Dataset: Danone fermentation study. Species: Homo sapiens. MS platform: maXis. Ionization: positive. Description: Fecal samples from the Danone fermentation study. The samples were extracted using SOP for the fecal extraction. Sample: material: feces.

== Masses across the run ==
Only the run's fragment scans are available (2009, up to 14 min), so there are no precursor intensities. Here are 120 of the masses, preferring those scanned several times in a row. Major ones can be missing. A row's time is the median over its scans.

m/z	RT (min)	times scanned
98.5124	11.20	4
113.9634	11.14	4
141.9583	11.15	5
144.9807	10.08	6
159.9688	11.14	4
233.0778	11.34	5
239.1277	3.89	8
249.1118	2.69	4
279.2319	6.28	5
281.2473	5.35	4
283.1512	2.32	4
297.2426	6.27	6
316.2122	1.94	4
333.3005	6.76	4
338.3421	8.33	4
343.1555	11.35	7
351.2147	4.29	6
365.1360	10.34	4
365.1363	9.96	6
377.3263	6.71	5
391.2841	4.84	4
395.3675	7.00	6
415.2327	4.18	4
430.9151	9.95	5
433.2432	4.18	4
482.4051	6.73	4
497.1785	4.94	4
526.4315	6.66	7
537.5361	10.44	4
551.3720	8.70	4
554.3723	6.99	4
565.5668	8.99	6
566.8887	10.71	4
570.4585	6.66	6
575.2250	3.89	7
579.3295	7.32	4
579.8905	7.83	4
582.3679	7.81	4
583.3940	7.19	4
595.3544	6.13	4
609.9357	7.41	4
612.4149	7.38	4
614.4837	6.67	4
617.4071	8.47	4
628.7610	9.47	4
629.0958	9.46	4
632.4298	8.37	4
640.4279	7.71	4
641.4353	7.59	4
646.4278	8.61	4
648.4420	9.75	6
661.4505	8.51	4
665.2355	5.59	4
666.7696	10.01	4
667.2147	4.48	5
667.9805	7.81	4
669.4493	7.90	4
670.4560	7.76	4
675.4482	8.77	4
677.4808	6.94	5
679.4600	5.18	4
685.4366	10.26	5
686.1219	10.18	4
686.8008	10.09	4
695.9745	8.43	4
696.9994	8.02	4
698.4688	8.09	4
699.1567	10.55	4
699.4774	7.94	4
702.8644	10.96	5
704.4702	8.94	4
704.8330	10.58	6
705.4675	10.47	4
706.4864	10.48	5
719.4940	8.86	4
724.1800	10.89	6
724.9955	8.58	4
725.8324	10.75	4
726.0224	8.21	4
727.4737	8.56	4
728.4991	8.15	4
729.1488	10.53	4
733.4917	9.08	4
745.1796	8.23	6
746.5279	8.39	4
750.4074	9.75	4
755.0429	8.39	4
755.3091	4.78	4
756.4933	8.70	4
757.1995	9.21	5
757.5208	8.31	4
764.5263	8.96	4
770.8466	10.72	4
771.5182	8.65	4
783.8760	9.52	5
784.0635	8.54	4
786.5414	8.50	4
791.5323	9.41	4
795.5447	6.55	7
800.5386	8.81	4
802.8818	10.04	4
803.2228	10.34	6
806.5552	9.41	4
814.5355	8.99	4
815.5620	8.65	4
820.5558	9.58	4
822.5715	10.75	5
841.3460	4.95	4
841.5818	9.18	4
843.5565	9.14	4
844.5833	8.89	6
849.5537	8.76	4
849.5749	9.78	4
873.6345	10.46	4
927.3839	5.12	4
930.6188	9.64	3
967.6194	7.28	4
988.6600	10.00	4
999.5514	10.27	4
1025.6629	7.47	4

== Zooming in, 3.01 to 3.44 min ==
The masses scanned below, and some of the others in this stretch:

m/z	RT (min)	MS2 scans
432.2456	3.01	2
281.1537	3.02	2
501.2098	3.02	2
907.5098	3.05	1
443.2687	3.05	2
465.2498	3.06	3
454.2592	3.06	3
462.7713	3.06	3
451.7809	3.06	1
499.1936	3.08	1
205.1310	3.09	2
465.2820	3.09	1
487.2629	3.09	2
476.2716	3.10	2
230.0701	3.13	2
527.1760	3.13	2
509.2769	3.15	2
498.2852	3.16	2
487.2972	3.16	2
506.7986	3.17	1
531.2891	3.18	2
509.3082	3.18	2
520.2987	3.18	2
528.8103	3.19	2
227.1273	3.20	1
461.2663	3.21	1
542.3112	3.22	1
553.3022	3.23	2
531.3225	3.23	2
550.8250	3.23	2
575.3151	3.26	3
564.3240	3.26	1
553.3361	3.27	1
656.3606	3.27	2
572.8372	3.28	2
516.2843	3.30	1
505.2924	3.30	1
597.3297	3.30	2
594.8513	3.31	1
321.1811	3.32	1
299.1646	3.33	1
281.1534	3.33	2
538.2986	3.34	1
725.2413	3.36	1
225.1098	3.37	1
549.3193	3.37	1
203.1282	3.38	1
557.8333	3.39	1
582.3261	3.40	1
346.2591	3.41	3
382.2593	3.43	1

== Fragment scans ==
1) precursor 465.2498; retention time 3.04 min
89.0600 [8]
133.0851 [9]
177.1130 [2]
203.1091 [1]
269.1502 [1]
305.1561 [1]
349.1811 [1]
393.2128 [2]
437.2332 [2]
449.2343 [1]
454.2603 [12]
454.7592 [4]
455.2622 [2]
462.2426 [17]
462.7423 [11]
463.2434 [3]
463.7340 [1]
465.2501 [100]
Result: By mass alone: 89.0600 C4H9O2+.

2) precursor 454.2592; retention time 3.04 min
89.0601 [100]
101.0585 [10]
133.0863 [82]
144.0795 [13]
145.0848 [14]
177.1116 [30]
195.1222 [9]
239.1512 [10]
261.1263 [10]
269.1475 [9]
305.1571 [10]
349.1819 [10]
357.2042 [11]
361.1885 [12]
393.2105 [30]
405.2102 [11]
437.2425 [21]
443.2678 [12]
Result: By mass alone: 133.0863 C6H13O3+, 89.0601 C4H9O2+.

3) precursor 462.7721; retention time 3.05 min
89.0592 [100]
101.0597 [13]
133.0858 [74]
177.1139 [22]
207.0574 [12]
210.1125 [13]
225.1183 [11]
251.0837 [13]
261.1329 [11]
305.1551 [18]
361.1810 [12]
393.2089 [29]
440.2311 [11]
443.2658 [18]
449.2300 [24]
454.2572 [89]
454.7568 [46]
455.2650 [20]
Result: By mass alone: 101.0597 C5H9O2+, 89.0592 C4H9O2+.

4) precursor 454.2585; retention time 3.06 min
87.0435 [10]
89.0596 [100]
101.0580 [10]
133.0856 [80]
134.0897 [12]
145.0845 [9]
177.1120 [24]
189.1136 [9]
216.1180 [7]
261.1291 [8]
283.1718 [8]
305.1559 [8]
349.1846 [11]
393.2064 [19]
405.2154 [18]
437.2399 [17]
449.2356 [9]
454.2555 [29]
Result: By mass alone: 89.0596 C4H9O2+, 87.0435 C4H7O2+.

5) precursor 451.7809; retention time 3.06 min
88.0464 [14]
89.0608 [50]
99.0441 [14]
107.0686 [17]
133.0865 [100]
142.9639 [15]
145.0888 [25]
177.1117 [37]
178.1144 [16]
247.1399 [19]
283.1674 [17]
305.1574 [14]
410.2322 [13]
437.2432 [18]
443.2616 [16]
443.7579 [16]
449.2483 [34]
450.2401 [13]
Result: By mass alone: 133.0865 C6H13O3+, 99.0441 C5H7O2+.

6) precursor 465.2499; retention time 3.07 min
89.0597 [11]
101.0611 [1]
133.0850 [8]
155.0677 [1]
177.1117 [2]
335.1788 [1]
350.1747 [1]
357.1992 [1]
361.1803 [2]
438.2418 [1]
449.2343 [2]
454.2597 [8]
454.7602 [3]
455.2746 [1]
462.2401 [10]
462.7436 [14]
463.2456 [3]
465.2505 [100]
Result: By mass alone: 89.0597 C4H9O2+.

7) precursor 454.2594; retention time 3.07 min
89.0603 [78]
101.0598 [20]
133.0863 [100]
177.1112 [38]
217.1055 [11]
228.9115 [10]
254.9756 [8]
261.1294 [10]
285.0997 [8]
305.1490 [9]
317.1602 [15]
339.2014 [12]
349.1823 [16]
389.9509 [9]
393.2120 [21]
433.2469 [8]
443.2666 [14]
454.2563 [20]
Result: By mass alone: 133.0863 C6H13O3+, 101.0598 C5H9O2+, 89.0603 C4H9O2+.

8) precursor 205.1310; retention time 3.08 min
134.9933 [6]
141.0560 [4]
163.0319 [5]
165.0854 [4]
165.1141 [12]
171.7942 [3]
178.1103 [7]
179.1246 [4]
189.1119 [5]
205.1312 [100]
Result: Best ion formula, uncertain: C10H18N2NaO+. A better scan would help confirm this.

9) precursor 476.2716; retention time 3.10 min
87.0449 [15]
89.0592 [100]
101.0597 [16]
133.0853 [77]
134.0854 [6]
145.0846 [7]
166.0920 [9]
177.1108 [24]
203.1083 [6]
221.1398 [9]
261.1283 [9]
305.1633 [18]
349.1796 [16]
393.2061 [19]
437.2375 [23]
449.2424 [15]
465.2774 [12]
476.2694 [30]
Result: By mass alone: 101.0597 C5H9O2+, 89.0592 C4H9O2+.

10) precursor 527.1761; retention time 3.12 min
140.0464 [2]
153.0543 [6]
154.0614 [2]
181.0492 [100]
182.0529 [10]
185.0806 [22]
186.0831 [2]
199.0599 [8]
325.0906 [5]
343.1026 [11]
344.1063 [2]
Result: Tentatively COc1cc(C(=O)OCC2OC(Oc3cc(OC)c(OC)c(OC)c3)C(O)C(O)C2O)cc(OC)c1O or a related isomer (C24H30O13, [M+H]+). Class: Tannins.
Chance of each structure for C24H30O13 [M+H]+: 12% COc1cc(C(=O)OCC2OC(Oc3cc(OC)c(OC)c(OC)c3)C(O)C(O)C2O)cc(OC)c1O; 4% COc1cc(OC)c(OC2OC(COC(=O)c3cc(OC)c(O)c(OC)c3)C(O)C(O)C2O)c(OC)c1 (in silico); 84% none of these
Assigned peaks: 153.0543 = C8H9O3+; 181.0492 = C9H9O4+; 185.0806 = C9H13O4+; 199.0599 = C9H11O5+; 325.0906 = C15H17O8+; 343.1026 = C15H19O9+ loss of C9H12O4

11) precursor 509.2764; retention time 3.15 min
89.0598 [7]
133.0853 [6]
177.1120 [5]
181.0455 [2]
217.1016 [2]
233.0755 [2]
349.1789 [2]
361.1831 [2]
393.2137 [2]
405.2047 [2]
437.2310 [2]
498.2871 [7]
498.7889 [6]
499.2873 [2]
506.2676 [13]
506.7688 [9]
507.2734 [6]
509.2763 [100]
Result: By mass alone: 89.0598 C4H9O2+.

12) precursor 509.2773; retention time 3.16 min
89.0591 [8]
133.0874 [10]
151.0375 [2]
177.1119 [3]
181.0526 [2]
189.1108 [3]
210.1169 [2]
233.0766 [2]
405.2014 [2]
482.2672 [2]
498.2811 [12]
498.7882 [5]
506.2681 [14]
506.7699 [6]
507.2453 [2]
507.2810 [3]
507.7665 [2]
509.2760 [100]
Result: Losses from the precursor: HCN to 482.2672. By mass alone: 89.0591 C4H9O2+.

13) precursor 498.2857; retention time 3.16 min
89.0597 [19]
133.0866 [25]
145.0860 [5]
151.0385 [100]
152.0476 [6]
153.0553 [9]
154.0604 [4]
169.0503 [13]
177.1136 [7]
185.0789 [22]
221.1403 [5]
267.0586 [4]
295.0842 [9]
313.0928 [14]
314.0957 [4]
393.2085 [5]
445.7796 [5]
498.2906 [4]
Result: Best ion formula, uncertain: C22H45NO9P+. The call may need more than this one scan.
Assigned peaks: 89.0597 = C4H9O2+; 133.0866 = C6H13O3+; 145.0860 = C7H13O3+; 151.0385 = C8H7O3+; 152.0476 = C4H11NO3P+; 153.0553 = C8H9O3+; 169.0503 = C8H9O4+

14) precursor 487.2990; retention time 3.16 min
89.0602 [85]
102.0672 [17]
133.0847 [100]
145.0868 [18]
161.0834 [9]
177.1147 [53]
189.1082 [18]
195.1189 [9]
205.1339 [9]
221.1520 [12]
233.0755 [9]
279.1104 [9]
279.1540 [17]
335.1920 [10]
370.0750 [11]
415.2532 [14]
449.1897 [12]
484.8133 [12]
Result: By mass alone: 89.0602 C4H9O2+.

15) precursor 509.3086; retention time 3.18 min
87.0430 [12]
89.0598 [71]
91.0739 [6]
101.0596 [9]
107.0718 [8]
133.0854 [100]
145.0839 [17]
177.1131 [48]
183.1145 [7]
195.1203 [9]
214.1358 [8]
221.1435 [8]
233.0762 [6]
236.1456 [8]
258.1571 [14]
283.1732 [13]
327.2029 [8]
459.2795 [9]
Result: Best ion formula, uncertain: C26H46NaO8+. A better scan would help confirm this.
Assigned peaks: 87.0430 = C4H7O2+; 89.0598 = C4H9O2+; 101.0596 = C5H9O2+; 133.0854 = C6H13O3+; 283.1732 = C12H27O7+

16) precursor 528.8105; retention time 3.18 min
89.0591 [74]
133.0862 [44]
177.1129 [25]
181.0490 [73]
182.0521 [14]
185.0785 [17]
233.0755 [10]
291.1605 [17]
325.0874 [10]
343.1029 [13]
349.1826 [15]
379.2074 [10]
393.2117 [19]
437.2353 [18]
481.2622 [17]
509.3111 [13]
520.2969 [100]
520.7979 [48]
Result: By mass alone: 133.0862 C6H13O3+, 89.0591 C4H9O2+.

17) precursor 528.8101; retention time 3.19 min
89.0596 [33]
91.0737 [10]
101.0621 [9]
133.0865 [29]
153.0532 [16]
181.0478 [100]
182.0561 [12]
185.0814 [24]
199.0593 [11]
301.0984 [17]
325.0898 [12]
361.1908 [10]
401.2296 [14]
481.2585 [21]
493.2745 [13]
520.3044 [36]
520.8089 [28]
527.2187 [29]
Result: By mass alone: 133.0865 C6H13O3+, 89.0596 C4H9O2+.

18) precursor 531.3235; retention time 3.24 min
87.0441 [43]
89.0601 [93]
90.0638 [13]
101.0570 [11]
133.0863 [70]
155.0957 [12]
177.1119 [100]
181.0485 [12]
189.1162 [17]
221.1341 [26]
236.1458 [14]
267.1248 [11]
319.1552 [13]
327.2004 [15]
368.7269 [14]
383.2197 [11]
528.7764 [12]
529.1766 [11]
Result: By mass alone: 133.0863 C6H13O3+, 89.0601 C4H9O2+, 87.0441 C4H7O2+.

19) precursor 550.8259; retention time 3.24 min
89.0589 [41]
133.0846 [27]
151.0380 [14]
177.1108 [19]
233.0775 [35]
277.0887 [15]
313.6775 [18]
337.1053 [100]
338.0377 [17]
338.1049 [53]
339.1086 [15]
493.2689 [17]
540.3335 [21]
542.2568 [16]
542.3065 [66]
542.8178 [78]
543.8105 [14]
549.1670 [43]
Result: By mass alone: 89.0589 C4H9O2+.

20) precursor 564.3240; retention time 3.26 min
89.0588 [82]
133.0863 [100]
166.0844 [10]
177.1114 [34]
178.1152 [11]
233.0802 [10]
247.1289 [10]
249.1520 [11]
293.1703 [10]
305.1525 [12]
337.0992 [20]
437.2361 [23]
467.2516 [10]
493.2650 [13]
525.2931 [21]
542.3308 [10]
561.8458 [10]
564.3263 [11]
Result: By mass alone: 133.0863 C6H13O3+, 89.0588 C4H9O2+.

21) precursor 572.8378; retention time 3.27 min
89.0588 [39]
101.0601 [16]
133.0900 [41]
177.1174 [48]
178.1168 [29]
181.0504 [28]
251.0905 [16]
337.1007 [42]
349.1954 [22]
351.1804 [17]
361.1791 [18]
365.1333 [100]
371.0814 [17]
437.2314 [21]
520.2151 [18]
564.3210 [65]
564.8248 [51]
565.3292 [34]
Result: By mass alone: 101.0601 C5H9O2+, 89.0588 C4H9O2+.

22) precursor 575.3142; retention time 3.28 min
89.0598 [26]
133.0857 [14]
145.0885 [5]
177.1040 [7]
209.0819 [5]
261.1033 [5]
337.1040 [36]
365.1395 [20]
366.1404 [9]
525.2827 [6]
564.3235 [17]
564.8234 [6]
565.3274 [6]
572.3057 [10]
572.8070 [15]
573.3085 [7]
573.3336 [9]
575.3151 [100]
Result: By mass alone: 89.0598 C4H9O2+.

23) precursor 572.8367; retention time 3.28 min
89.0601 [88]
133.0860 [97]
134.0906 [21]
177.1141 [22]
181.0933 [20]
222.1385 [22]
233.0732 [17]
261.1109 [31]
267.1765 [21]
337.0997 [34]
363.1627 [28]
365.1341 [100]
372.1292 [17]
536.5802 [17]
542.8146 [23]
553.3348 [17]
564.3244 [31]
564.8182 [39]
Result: By mass alone: 133.0860 C6H13O3+, 89.0601 C4H9O2+.

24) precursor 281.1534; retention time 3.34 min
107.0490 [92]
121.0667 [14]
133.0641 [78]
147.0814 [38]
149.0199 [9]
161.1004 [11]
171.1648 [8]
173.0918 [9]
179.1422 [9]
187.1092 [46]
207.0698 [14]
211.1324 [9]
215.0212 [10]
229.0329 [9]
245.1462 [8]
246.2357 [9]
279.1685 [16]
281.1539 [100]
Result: The ion is C19H21O2+.

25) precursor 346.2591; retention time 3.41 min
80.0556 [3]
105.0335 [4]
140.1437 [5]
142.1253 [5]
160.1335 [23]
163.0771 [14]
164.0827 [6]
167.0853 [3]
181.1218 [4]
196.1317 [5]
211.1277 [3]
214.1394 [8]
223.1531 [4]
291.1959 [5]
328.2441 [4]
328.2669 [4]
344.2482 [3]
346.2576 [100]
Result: Best ion formula, uncertain: C18H36NO5+.

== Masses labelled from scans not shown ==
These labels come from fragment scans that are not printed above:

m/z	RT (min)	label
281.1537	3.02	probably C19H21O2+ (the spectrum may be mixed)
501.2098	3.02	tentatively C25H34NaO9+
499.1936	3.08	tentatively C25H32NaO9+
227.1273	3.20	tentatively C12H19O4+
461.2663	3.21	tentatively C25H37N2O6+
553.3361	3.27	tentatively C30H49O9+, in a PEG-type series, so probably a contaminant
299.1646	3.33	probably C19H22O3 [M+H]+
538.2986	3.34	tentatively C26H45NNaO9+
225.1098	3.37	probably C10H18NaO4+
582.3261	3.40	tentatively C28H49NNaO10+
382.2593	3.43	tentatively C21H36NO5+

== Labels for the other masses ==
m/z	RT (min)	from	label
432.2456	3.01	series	likely a PEG-type polymer or detergent, in a series with steps of C2H4O
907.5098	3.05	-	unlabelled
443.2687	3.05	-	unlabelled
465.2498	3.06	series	likely a PEG-type polymer or detergent, in a series with steps of C2H4O
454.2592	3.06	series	likely a PEG-type polymer or detergent, in a series with steps of C2H4O
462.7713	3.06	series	likely a PEG-type polymer or detergent, in a series with steps of C2H4O
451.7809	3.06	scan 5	unlabelled
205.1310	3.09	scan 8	tentatively C10H18N2NaO+
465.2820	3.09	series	likely a PEG-type polymer or detergent, in a series with steps of C2H4O
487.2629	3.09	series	likely a PEG-type polymer or detergent, in a series with steps of C2H4O
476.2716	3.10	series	likely a PEG-type polymer or detergent, in a series with steps of C2H4O
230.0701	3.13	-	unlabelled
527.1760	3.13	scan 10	tentatively COc1cc(C(=O)OCC2OC(Oc3cc(OC)c(OC)c(OC)c3)C(O)C(O)C2O)cc(OC)c1O or an isomer, C24H30O13 [M+H]+
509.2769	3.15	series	likely a PEG-type polymer or detergent, in a series with steps of C2H4O
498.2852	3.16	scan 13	tentatively C22H45NO9P+, in a PEG-type series, so probably a contaminant
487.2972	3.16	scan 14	unlabelled
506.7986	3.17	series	likely a PEG-type polymer or detergent, in a series with steps of C2H4O
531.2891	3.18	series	likely a PEG-type polymer or detergent, in a series with steps of C2H4O
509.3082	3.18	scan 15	tentatively C26H46NaO8+, in a PEG-type series, so probably a contaminant
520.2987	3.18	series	likely a PEG-type polymer or detergent, in a series with steps of C2H4O
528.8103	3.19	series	likely a PEG-type polymer or detergent, in a series with steps of C2H4O
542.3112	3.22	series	likely a PEG-type polymer or detergent, in a series with steps of C2H4O
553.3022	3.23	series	likely a PEG-type polymer or detergent, in a series with steps of C2H4O
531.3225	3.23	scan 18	unlabelled
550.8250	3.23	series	likely a PEG-type polymer or detergent, in a series with steps of C2H4O
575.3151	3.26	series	likely a PEG-type polymer or detergent, in a series with steps of C2H4O
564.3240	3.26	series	likely a PEG-type polymer or detergent, in a series with steps of C2H4O
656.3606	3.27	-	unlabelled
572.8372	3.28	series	likely a PEG-type polymer or detergent, in a series with steps of C2H4O
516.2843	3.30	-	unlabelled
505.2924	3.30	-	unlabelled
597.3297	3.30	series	likely a PEG-type polymer or detergent, in a series with steps of C2H4O
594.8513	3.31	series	likely a PEG-type polymer or detergent, in a series with steps of C2H4O
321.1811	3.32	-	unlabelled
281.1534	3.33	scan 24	probably C19H21O2+
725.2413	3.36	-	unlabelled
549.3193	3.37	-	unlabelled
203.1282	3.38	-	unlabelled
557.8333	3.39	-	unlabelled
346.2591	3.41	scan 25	tentatively C18H36NO5+